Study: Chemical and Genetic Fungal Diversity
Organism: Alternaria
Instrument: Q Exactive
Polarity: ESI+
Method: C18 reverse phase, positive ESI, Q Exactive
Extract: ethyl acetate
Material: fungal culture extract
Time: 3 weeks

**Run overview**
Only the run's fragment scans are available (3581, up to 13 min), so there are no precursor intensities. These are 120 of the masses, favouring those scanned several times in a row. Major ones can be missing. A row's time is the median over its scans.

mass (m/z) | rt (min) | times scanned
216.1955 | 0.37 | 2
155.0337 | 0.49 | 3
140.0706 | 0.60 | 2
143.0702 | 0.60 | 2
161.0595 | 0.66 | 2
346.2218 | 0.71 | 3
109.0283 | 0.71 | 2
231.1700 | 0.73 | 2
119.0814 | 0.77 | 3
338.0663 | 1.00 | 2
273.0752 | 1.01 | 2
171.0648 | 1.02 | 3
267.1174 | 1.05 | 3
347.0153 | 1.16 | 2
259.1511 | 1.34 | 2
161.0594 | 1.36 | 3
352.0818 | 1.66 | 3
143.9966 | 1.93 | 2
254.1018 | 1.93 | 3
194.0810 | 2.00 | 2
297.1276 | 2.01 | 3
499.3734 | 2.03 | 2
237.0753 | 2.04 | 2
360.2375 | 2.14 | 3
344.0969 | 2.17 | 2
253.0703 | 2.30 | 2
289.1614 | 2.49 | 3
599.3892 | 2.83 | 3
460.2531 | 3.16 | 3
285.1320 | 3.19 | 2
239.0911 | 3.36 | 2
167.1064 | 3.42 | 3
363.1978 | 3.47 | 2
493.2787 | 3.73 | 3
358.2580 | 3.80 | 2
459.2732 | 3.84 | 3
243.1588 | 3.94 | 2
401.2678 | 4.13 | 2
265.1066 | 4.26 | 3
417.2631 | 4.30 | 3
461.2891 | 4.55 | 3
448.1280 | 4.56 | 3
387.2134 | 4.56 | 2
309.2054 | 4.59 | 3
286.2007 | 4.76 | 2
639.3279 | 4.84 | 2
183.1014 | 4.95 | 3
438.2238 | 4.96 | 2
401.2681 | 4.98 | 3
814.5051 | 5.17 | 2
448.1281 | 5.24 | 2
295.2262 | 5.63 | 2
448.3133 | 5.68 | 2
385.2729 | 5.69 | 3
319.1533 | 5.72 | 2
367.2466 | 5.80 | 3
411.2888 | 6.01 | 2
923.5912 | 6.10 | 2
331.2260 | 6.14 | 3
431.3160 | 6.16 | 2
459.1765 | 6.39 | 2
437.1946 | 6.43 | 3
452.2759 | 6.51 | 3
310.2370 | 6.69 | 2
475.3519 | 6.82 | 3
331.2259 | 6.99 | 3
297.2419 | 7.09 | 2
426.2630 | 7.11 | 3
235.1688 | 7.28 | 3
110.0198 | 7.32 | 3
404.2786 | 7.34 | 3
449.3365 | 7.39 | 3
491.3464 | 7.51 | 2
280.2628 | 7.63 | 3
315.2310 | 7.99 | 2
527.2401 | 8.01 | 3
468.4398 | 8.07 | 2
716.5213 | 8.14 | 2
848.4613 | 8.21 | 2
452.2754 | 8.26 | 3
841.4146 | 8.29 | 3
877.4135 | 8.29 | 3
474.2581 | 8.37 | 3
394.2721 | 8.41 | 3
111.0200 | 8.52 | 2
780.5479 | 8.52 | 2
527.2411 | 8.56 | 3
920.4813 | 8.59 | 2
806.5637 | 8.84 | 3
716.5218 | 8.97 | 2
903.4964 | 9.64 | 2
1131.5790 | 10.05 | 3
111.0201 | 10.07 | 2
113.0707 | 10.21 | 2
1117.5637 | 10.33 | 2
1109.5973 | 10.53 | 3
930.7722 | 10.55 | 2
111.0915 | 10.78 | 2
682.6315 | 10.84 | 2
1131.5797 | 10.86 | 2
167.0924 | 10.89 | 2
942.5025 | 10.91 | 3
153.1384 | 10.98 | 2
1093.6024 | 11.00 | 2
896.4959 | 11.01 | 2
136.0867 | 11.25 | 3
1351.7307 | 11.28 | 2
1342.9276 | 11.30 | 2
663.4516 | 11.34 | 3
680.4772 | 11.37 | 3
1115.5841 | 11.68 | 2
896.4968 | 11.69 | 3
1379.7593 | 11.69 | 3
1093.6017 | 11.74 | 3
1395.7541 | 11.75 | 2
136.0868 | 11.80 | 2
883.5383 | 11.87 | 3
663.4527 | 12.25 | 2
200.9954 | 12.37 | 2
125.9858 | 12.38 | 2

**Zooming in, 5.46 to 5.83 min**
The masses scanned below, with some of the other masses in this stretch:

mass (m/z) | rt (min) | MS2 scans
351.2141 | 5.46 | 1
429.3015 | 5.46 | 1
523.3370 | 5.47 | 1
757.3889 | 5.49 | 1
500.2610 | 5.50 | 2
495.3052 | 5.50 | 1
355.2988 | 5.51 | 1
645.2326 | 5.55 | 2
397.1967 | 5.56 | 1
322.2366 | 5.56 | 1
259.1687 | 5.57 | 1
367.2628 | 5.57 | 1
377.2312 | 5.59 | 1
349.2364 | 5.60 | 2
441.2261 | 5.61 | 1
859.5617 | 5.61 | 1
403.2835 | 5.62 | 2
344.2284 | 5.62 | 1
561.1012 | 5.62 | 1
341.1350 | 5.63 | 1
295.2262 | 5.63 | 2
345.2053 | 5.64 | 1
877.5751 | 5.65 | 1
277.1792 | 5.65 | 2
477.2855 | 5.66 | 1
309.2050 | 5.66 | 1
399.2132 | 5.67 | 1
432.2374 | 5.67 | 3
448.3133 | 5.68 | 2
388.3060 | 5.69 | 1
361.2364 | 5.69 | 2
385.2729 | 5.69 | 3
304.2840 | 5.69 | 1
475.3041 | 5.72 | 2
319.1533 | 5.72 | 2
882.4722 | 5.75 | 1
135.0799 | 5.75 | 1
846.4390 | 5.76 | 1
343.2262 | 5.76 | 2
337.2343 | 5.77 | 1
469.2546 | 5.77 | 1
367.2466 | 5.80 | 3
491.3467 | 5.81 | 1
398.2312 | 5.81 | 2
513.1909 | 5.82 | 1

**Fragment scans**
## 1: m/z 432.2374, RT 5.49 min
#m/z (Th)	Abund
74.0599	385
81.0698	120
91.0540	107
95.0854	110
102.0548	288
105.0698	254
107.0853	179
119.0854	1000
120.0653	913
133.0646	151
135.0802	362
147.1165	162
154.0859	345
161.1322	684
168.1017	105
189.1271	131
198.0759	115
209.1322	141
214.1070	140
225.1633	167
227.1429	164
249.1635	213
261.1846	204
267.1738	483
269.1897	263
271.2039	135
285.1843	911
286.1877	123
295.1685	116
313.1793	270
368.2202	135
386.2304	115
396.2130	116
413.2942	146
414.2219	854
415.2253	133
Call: The ion is C24H34NO6+.
Peak assignments:
  74.0599 C3H8NO+
  81.0698 C6H9+
  91.0540 C7H7+
  95.0854 C7H11+
  102.0548 C4H8NO2+
  105.0698 C8H9+
  107.0853 C8H11+
  119.0854 C9H11+
  120.0653 C4H10NO3+
  133.0646 C9H9O+
  135.0802 C9H11O+
  147.1165 C11H15+
  154.0859 C8H12NO2+
  161.1322 C12H17+
  168.1017 C9H14NO2+
  189.1271 C13H17O+
  198.0759 C9H12NO4+
  209.1322 C16H17+
  214.1070 C10H16NO4+
  225.1633 C17H21+
  227.1429 C16H19O+
  249.1635 C19H21+
  261.1846 C17H25O2+
  267.1738 C19H23O+
  269.1897 C19H25O+
  285.1843 C19H25O2+
  295.1685 C20H23O2+
  313.1793 C20H25O3+
  368.2202 C23H30NO3+
  386.2304 C23H32NO4+

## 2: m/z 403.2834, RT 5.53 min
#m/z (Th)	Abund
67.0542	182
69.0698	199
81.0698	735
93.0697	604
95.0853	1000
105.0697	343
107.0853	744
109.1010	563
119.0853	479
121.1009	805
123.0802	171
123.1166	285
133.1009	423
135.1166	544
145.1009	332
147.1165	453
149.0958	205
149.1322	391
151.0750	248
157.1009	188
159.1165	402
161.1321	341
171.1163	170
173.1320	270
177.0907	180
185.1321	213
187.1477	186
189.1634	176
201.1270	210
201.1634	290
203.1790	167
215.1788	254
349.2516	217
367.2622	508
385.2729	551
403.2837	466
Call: [M+H]+ of C25H38O4; best candidate, uncertain: terpestacin, CC1=CCC2(C)C(=O)C(O)=C(C(C)CO)C2CC=C(C)C(O)CCC(C)=CCC1.
Candidates for C25H38O4 [M+H]+, with the chance of each:
  terpestacin, CC1=CCC2(C)C(=O)C(O)=C(C(C)CO)C2CC=C(C)C(O)CCC(C)=CCC1 (0.51)
  not listed (0.49)
Peak assignments:
  67.0542 C5H7+
  69.0698 C5H9+
  81.0698 C6H9+
  93.0697 C7H9+
  95.0853 C7H11+
  105.0697 C8H9+
  107.0853 C8H11+
  109.1010 C8H13+
  119.0853 C9H11+
  121.1009 C9H13+
  123.0802 C8H11O+
  123.1166 C9H15+
  133.1009 C10H13+
  135.1166 C10H15+
  145.1009 C11H13+
  147.1165 C11H15+
  149.0958 C10H13O+
  149.1322 C11H17+
  151.0750 C9H11O2+
  157.1009 C12H13+
  159.1165 C12H15+
  161.1321 C12H17+
  171.1163 C13H15+
  173.1320 C13H17+
  177.0907 C11H13O2+
  185.1321 C14H17+
  187.1477 C14H19+
  189.1634 C14H21+
  201.1270 C14H17O+
  201.1634 C15H21+
  203.1790 C15H23+
  215.1788 C16H23+
  349.2516 C25H33O+
  367.2622 C25H35O2+
  385.2729 C25H37O3+
  403.2837 precursor

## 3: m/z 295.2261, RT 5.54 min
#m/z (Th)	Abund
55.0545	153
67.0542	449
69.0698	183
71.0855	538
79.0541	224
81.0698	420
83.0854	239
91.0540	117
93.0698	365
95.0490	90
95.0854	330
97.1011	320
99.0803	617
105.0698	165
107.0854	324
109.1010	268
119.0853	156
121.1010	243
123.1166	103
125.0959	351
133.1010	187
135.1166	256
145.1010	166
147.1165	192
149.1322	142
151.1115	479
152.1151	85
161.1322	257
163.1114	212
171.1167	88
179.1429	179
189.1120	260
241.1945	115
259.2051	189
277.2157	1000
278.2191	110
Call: The ion is C18H31O3+.
Peak assignments:
  55.0545 C4H7+
  67.0542 C5H7+
  69.0698 C5H9+
  71.0855 C5H11+
  79.0541 C6H7+
  81.0698 C6H9+
  83.0854 C6H11+
  91.0540 C7H7+
  93.0698 C7H9+
  95.0490 C6H7O+
  95.0854 C7H11+
  97.1011 C7H13+
  99.0803 C6H11O+
  105.0698 C8H9+
  107.0854 C8H11+
  109.1010 C8H13+
  119.0853 C9H11+
  121.1010 C9H13+
  123.1166 C9H15+
  125.0959 C8H13O+
  133.1010 C10H13+
  135.1166 C10H15+
  145.1010 C11H13+
  147.1165 C11H15+
  149.1322 C11H17+
  151.1115 C10H15O+
  161.1322 C12H17+
  163.1114 C11H15O+
  179.1429 C12H19O+
  241.1945 C18H25+
  259.2051 C18H27O+
  277.2157 C18H29O2+

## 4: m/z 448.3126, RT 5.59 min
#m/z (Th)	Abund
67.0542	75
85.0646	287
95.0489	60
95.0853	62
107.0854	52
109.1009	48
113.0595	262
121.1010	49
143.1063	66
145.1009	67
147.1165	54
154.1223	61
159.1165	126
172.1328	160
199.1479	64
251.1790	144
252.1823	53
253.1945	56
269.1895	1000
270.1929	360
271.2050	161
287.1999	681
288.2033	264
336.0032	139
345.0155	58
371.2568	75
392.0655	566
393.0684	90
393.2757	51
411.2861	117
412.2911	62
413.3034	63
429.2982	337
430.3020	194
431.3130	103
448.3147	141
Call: Best ion formula, uncertain: C27H43O5+. What was isolated is the M+1 isotope of that ion.

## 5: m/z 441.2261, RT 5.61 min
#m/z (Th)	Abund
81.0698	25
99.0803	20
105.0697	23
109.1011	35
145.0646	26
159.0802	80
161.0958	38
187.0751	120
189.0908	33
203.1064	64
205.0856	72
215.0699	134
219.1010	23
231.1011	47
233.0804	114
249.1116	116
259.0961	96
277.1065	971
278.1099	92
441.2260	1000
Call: The ion is C26H33O6+.
Peak assignments:
  159.0802 C11H11O+
  187.0751 C12H11O2+
  203.1064 C13H15O2+
  205.0856 C12H13O3+
  215.0699 C13H11O3+
  231.1011 C14H15O3+
  233.0804 C13H13O4+
  249.1116 C14H17O4+
  259.0961 C15H15O4+
  277.1065 C15H17O5+
  441.2260 precursor

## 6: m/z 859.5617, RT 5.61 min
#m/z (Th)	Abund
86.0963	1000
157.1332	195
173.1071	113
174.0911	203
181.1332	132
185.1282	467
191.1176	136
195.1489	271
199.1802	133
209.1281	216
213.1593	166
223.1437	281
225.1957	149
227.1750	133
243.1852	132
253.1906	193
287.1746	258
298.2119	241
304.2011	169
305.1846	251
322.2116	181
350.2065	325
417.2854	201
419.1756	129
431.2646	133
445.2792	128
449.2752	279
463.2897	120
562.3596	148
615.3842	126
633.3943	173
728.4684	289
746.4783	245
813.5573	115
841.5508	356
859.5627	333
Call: Mass differences fit H2O to 841.5508, CH2O2 to 813.5573. By mass alone: 173.1071 C11H13N2+, 157.1332 C8H17N2O+, 86.0963 C5H12N+. Commonly read as 86.0963 (leucine or isoleucine immonium), though other structures fit.

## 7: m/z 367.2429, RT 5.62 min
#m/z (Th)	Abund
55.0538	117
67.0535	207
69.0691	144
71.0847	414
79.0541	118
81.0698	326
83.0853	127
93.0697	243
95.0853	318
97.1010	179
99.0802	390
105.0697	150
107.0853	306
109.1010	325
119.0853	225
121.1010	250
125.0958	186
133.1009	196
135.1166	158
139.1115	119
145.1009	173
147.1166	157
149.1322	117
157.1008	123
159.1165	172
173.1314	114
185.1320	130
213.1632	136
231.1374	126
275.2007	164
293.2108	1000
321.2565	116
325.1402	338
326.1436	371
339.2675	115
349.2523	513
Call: By mass alone: 159.1165 C12H15+, 157.1008 C12H13+, 149.1322 C11H17+, 147.1166 C11H15+, 145.1009 C11H13+, 139.1115 C9H15O+, 135.1166 C10H15+, 133.1009 C10H13+, 125.0958 C8H13O+, 121.1010 C9H13+, 119.0853 C9H11+, 109.1010 C8H13+, 107.0853 C8H11+, 105.0697 C8H9+, 99.0802 C6H11O+, 97.1010 C7H13+, 95.0853 C7H11+, 93.0697 C7H9+, 83.0853 C6H11+, 81.0698 C6H9+, 79.0541 C6H7+, 69.0691 C5H9+, 67.0535 C5H7+, 55.0538 C4H7+.

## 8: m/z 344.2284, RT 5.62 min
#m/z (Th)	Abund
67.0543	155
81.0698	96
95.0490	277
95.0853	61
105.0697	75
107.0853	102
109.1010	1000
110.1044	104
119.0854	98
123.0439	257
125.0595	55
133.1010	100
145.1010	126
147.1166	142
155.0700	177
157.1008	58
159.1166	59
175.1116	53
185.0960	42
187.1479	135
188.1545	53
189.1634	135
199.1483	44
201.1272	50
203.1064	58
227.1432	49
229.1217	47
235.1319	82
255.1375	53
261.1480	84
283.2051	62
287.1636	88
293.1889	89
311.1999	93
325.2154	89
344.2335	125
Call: Best ion formula, uncertain: C22H31O3+. What was isolated is the M+1 isotope of that ion.

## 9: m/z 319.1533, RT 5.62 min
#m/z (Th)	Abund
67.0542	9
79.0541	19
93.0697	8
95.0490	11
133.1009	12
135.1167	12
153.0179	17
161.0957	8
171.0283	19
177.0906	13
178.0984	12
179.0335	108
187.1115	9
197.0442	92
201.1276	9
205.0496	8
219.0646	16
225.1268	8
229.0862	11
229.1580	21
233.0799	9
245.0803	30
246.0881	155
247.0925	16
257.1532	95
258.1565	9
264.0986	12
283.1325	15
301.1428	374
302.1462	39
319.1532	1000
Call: Ion C18H23O5+, likely [M+H]+ of C18H22O5; structure open.
Peak assignments:
  79.0541 C6H7+
  153.0179 C7H5O4+
  171.0283 C7H7O5+
  179.0335 C9H7O4+
  197.0442 C9H9O5+
  219.0646 C12H11O4+
  229.1580 C16H21O+
  245.0803 C14H13O4+
  246.0881 C14H14O4+•
  257.1532 C17H21O2+
  283.1325 C18H19O3+
  301.1428 C18H21O4+
  319.1532 precursor

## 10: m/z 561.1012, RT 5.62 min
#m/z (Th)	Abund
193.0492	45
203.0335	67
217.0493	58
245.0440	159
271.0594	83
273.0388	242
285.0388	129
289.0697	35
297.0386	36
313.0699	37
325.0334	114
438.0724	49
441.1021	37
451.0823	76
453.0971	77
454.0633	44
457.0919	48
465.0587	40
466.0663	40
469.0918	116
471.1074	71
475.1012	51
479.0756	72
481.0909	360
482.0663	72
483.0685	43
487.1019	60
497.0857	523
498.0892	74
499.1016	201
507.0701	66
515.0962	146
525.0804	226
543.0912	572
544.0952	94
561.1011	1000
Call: The ion is C29H21O12+.
Peak assignments:
  193.0492 C10H9O4+
  203.0335 C11H7O4+
  217.0493 C12H9O4+
  245.0440 C13H9O5+
  271.0594 C15H11O5+
  273.0388 C14H9O6+
  285.0388 C15H9O6+
  289.0697 C15H13O6+
  297.0386 C16H9O6+
  313.0699 C17H13O6+
  325.0334 C17H9O7+
  453.0971 C27H17O7+
  457.0919 C26H17O8+
  469.0918 C27H17O8+
  471.1074 C27H19O8+
  475.1012 C26H19O9+
  479.0756 C28H15O8+
  481.0909 C28H17O8+
  483.0685 C27H15O9+
  487.1019 C27H19O9+
  497.0857 C28H17O9+
  499.1016 C28H19O9+
  507.0701 C29H15O9+
  515.0962 C28H19O10+
  525.0804 C29H17O10+
  543.0912 C29H19O11+
  561.1011 precursor

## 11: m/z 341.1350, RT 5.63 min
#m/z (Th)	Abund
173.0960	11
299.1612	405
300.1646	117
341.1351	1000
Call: The ion is C18H22NaO5+. Another ion of the same compound would help confirm this.

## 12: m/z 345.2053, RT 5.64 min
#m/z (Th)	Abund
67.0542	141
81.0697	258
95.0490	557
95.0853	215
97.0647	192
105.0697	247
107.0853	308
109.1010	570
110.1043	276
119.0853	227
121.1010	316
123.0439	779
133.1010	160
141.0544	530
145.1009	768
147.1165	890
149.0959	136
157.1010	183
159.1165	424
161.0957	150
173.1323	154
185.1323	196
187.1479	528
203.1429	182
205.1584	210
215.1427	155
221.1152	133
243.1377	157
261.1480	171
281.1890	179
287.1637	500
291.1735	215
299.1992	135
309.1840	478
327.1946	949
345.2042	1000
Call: The ion is C21H29O4+.
Peak assignments:
  67.0542 C5H7+
  81.0697 C6H9+
  95.0490 C6H7O+
  95.0853 C7H11+
  97.0647 C6H9O+
  105.0697 C8H9+
  107.0853 C8H11+
  109.1010 C8H13+
  119.0853 C9H11+
  121.1010 C9H13+
  123.0439 C7H7O2+
  133.1010 C10H13+
  141.0544 C7H9O3+
  145.1009 C11H13+
  147.1165 C11H15+
  149.0959 C10H13O+
  157.1010 C12H13+
  159.1165 C12H15+
  161.0957 C11H13O+
  173.1323 C13H17+
  185.1323 C14H17+
  187.1479 C14H19+
  203.1429 C14H19O+
  205.1584 C14H21O+
  215.1427 C15H19O+
  243.1377 C16H19O2+
  261.1480 C16H21O3+
  281.1890 C20H25O+
  287.1637 C18H23O3+
  291.1735 C21H23O+
  299.1992 C20H27O2+
  309.1840 C21H25O2+
  327.1946 C21H27O3+
  345.2042 precursor

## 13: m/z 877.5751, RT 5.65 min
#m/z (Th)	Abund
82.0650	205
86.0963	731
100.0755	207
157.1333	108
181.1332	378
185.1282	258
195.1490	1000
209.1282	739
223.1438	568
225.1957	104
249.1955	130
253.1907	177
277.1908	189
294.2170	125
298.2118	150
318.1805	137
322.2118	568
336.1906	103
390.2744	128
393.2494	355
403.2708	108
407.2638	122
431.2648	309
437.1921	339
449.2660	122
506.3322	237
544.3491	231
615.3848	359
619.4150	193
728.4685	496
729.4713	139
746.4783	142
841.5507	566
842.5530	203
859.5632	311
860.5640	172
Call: Mass differences fit H2O to 859.5632. By mass alone: 157.1333 C8H17N2O+, 100.0755 C5H10NO+, 86.0963 C5H12N+, 82.0650 C5H8N+. Commonly read as 86.0963 (leucine or isoleucine immonium), though other structures fit.

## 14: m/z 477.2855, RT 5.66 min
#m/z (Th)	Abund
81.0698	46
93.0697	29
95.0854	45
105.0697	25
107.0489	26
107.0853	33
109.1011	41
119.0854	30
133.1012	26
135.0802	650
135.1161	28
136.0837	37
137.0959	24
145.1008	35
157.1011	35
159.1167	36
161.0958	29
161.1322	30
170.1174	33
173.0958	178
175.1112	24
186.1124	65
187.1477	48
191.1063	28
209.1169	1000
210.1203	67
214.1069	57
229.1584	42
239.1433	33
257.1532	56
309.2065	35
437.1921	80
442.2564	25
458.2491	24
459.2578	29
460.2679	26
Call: Likely CCCCOCCOCC(O)COc1ccc(C(C)(C)c2ccc(OCC(O)CO)cc2)cc1 (C27H40O7, [M+H]+). Likely class: Benzene and substituted derivatives.
Candidates for C27H40O7 [M+H]+, with the chance of each:
  CCCCOCCOCC(O)COc1ccc(C(C)(C)c2ccc(OCC(O)CO)cc2)cc1 (0.71)
  not listed (0.29)
Peak assignments:
  81.0698 C6H9+
  95.0854 C7H11+
  109.1011 C8H13+
  135.0802 C9H11O+
  173.0958 C12H13O+
  187.1477 C14H19+
  209.1169 C12H17O3+ (*C(C)(C)c1ccc(OCC(O)CO)cc1)
  229.1584 C16H21O+
  257.1532 C17H21O2+

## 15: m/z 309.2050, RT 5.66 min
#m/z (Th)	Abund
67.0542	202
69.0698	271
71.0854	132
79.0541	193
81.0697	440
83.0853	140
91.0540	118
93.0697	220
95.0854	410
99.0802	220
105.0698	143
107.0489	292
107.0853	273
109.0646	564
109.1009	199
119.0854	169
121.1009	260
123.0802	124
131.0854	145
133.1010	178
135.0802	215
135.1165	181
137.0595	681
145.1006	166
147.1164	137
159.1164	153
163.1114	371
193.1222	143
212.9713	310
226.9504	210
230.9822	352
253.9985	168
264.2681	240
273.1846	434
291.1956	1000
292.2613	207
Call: The ion is C18H29O4+.
Peak assignments:
  67.0542 C5H7+
  69.0698 C5H9+
  71.0854 C5H11+
  79.0541 C6H7+
  81.0697 C6H9+
  83.0853 C6H11+
  91.0540 C7H7+
  93.0697 C7H9+
  95.0854 C7H11+
  99.0802 C6H11O+
  105.0698 C8H9+
  107.0489 C7H7O+
  107.0853 C8H11+
  109.0646 C7H9O+
  109.1009 C8H13+
  119.0854 C9H11+
  121.1009 C9H13+
  123.0802 C8H11O+
  131.0854 C10H11+
  133.1010 C10H13+
  135.0802 C9H11O+
  135.1165 C10H15+
  137.0595 C8H9O2+
  145.1006 C11H13+
  147.1164 C11H15+
  159.1164 C12H15+
  163.1114 C11H15O+
  193.1222 C12H17O2+
  273.1846 C18H25O2+
  291.1956 C18H27O3+

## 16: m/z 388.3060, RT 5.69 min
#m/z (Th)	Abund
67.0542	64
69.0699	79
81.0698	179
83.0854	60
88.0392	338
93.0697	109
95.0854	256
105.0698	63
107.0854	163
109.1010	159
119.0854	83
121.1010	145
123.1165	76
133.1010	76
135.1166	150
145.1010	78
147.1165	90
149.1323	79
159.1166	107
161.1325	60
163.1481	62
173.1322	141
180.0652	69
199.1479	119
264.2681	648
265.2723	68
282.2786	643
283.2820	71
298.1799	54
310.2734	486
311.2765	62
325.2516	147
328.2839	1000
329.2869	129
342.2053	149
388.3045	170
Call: Ion C21H42NO5+, likely [M+H]+ of C21H41NO5; structure open.
Peak assignments:
  67.0542 C5H7+
  69.0699 C5H9+
  81.0698 C6H9+
  83.0854 C6H11+
  88.0392 C3H6NO2+
  93.0697 C7H9+
  95.0854 C7H11+
  105.0698 C8H9+
  107.0854 C8H11+
  109.1010 C8H13+
  119.0854 C9H11+
  121.1010 C9H13+
  123.1165 C9H15+
  133.1010 C10H13+
  135.1166 C10H15+
  145.1010 C11H13+
  147.1165 C11H15+
  149.1323 C11H17+
  159.1166 C12H15+
  161.1325 C12H17+
  163.1481 C12H19+
  173.1322 C13H17+
  199.1479 C15H19+
  264.2681 C18H34N+
  282.2786 C18H36NO+
  310.2734 C19H36NO2+
  328.2839 C19H38NO3+
  388.3045 precursor

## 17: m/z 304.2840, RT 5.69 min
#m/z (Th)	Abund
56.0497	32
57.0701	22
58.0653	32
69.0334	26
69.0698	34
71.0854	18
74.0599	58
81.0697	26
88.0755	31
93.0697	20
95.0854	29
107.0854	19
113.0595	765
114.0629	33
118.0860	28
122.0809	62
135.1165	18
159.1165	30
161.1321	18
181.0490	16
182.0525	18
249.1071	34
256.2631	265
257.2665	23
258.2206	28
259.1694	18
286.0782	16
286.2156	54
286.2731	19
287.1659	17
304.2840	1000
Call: Tentatively N,N-bis(2-hydroxyethyl)tridecan-1-amine oxide, CCCCCCCCCCCCC[N+]([O-])(CCO)CCO or a related isomer (C17H37NO3, [M+H]+).
Peak assignments:
  56.0497 C3H6N+
  58.0653 C3H8N+
  69.0698 C5H9+
  74.0599 C3H8NO+
  88.0755 C4H10NO+
  113.0595 C6H9O2+
  122.0809 C4H12NO3+
  256.2631 C16H34NO+
  304.2840 precursor

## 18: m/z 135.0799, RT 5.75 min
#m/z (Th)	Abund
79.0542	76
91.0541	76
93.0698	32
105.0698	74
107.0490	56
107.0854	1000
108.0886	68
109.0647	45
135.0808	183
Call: Ion C9H11O+, likely [M+H]+ of C9H10O; structure open. Likely class: Benzene and substituted derivatives.
Candidates for C9H10O [M+H]+, with the chance of each:
  3,4-Dimethylbenzaldehyde, Cc1ccc(C=O)cc1C (0.15)
  2,4-Dimethylbenzaldehyde, Cc1ccc(C=O)c(C)c1 (0.07)
  3,5-Dimethylbenzaldehyde, Cc1cc(C)cc(C=O)c1 (0.04)
  not listed (0.74)
Peak assignments:
  79.0542 C6H7+
  91.0541 C7H7+
  105.0698 C8H9+
  107.0490 C7H7O+
  107.0854 C8H11+
  109.0647 C7H9O+
  135.0808 precursor

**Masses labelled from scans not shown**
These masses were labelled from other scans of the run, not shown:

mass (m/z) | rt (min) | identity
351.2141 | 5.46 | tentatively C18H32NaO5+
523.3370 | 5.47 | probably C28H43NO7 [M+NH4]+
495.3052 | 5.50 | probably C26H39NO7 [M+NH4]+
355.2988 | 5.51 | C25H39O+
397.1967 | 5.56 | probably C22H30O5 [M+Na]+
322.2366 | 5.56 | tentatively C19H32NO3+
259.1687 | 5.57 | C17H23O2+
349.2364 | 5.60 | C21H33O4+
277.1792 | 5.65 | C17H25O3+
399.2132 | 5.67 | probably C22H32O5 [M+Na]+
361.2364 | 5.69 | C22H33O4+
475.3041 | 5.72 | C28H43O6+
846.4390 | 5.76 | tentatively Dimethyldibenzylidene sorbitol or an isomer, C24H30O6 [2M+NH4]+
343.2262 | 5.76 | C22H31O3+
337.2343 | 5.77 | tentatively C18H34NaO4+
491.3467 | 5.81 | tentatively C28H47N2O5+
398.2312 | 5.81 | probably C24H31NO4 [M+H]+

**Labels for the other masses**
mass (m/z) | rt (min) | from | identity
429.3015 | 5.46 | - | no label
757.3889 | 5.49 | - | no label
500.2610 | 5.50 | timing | probably [M+Na]+ of the molecule that gives 495.3052 (C26H39NO7)
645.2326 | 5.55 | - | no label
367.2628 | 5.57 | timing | probably [M+H-2H2O]+ of the molecule that gives 403.2835 (tentatively terpestacin)
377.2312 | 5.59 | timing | probably [M+H]+ of the molecule that gives 399.2132 (C22H32O5)
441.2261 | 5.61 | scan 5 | C26H33O6+
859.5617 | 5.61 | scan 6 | no label
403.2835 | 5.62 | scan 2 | tentatively terpestacin, C25H38O4 [M+H]+
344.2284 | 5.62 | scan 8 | perhaps an isotope peak of C22H31O3+
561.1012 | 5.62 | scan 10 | C29H21O12+
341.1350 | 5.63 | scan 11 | probably C18H22NaO5+
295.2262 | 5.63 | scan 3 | C18H31O3+
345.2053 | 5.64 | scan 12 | C21H29O4+
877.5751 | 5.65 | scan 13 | no label
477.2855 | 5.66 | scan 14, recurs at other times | likely CCCCOCCOCC(O)COc1ccc(C(C)(C)c2ccc(OCC(O)CO)cc2)cc1, C27H40O7 [M+H]+, usually a lab contaminant (perhaps background, or a peak's tail)
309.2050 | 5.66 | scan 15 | C18H29O4+
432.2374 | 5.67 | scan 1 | C24H34NO6+
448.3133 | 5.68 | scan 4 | perhaps an isotope peak of C27H43O5+
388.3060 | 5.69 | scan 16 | probably C21H41NO5 [M+H]+
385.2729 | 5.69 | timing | probably [M+H-H2O]+ of the molecule that gives 403.2835 (tentatively terpestacin)
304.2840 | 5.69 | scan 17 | tentatively N,N-bis(2-hydroxyethyl)tridecan-1-amine oxide or an isomer, C17H37NO3 [M+H]+, usually a lab contaminant
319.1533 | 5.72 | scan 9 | probably C18H22O5 [M+H]+
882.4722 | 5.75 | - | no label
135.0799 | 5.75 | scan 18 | probably C9H10O [M+H]+
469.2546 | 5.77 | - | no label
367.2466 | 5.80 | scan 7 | no label
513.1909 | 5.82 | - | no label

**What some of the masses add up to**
- At 5.50 min, 2 masses probably come from one molecule, C26H39NO7: 495.3052 [M+NH4]+ and 500.2610 [M+Na]+.
- At 5.62 min, 3 masses probably come from one molecule, tentatively terpestacin (C25H38O4): 403.2835 [M+H]+, 385.2729 [M+H-H2O]+ and 367.2628 [M+H-2H2O]+.
- At 5.67 min, 2 masses probably come from one molecule, C22H32O5: 399.2132 [M+Na]+ and 377.2312 [M+H]+.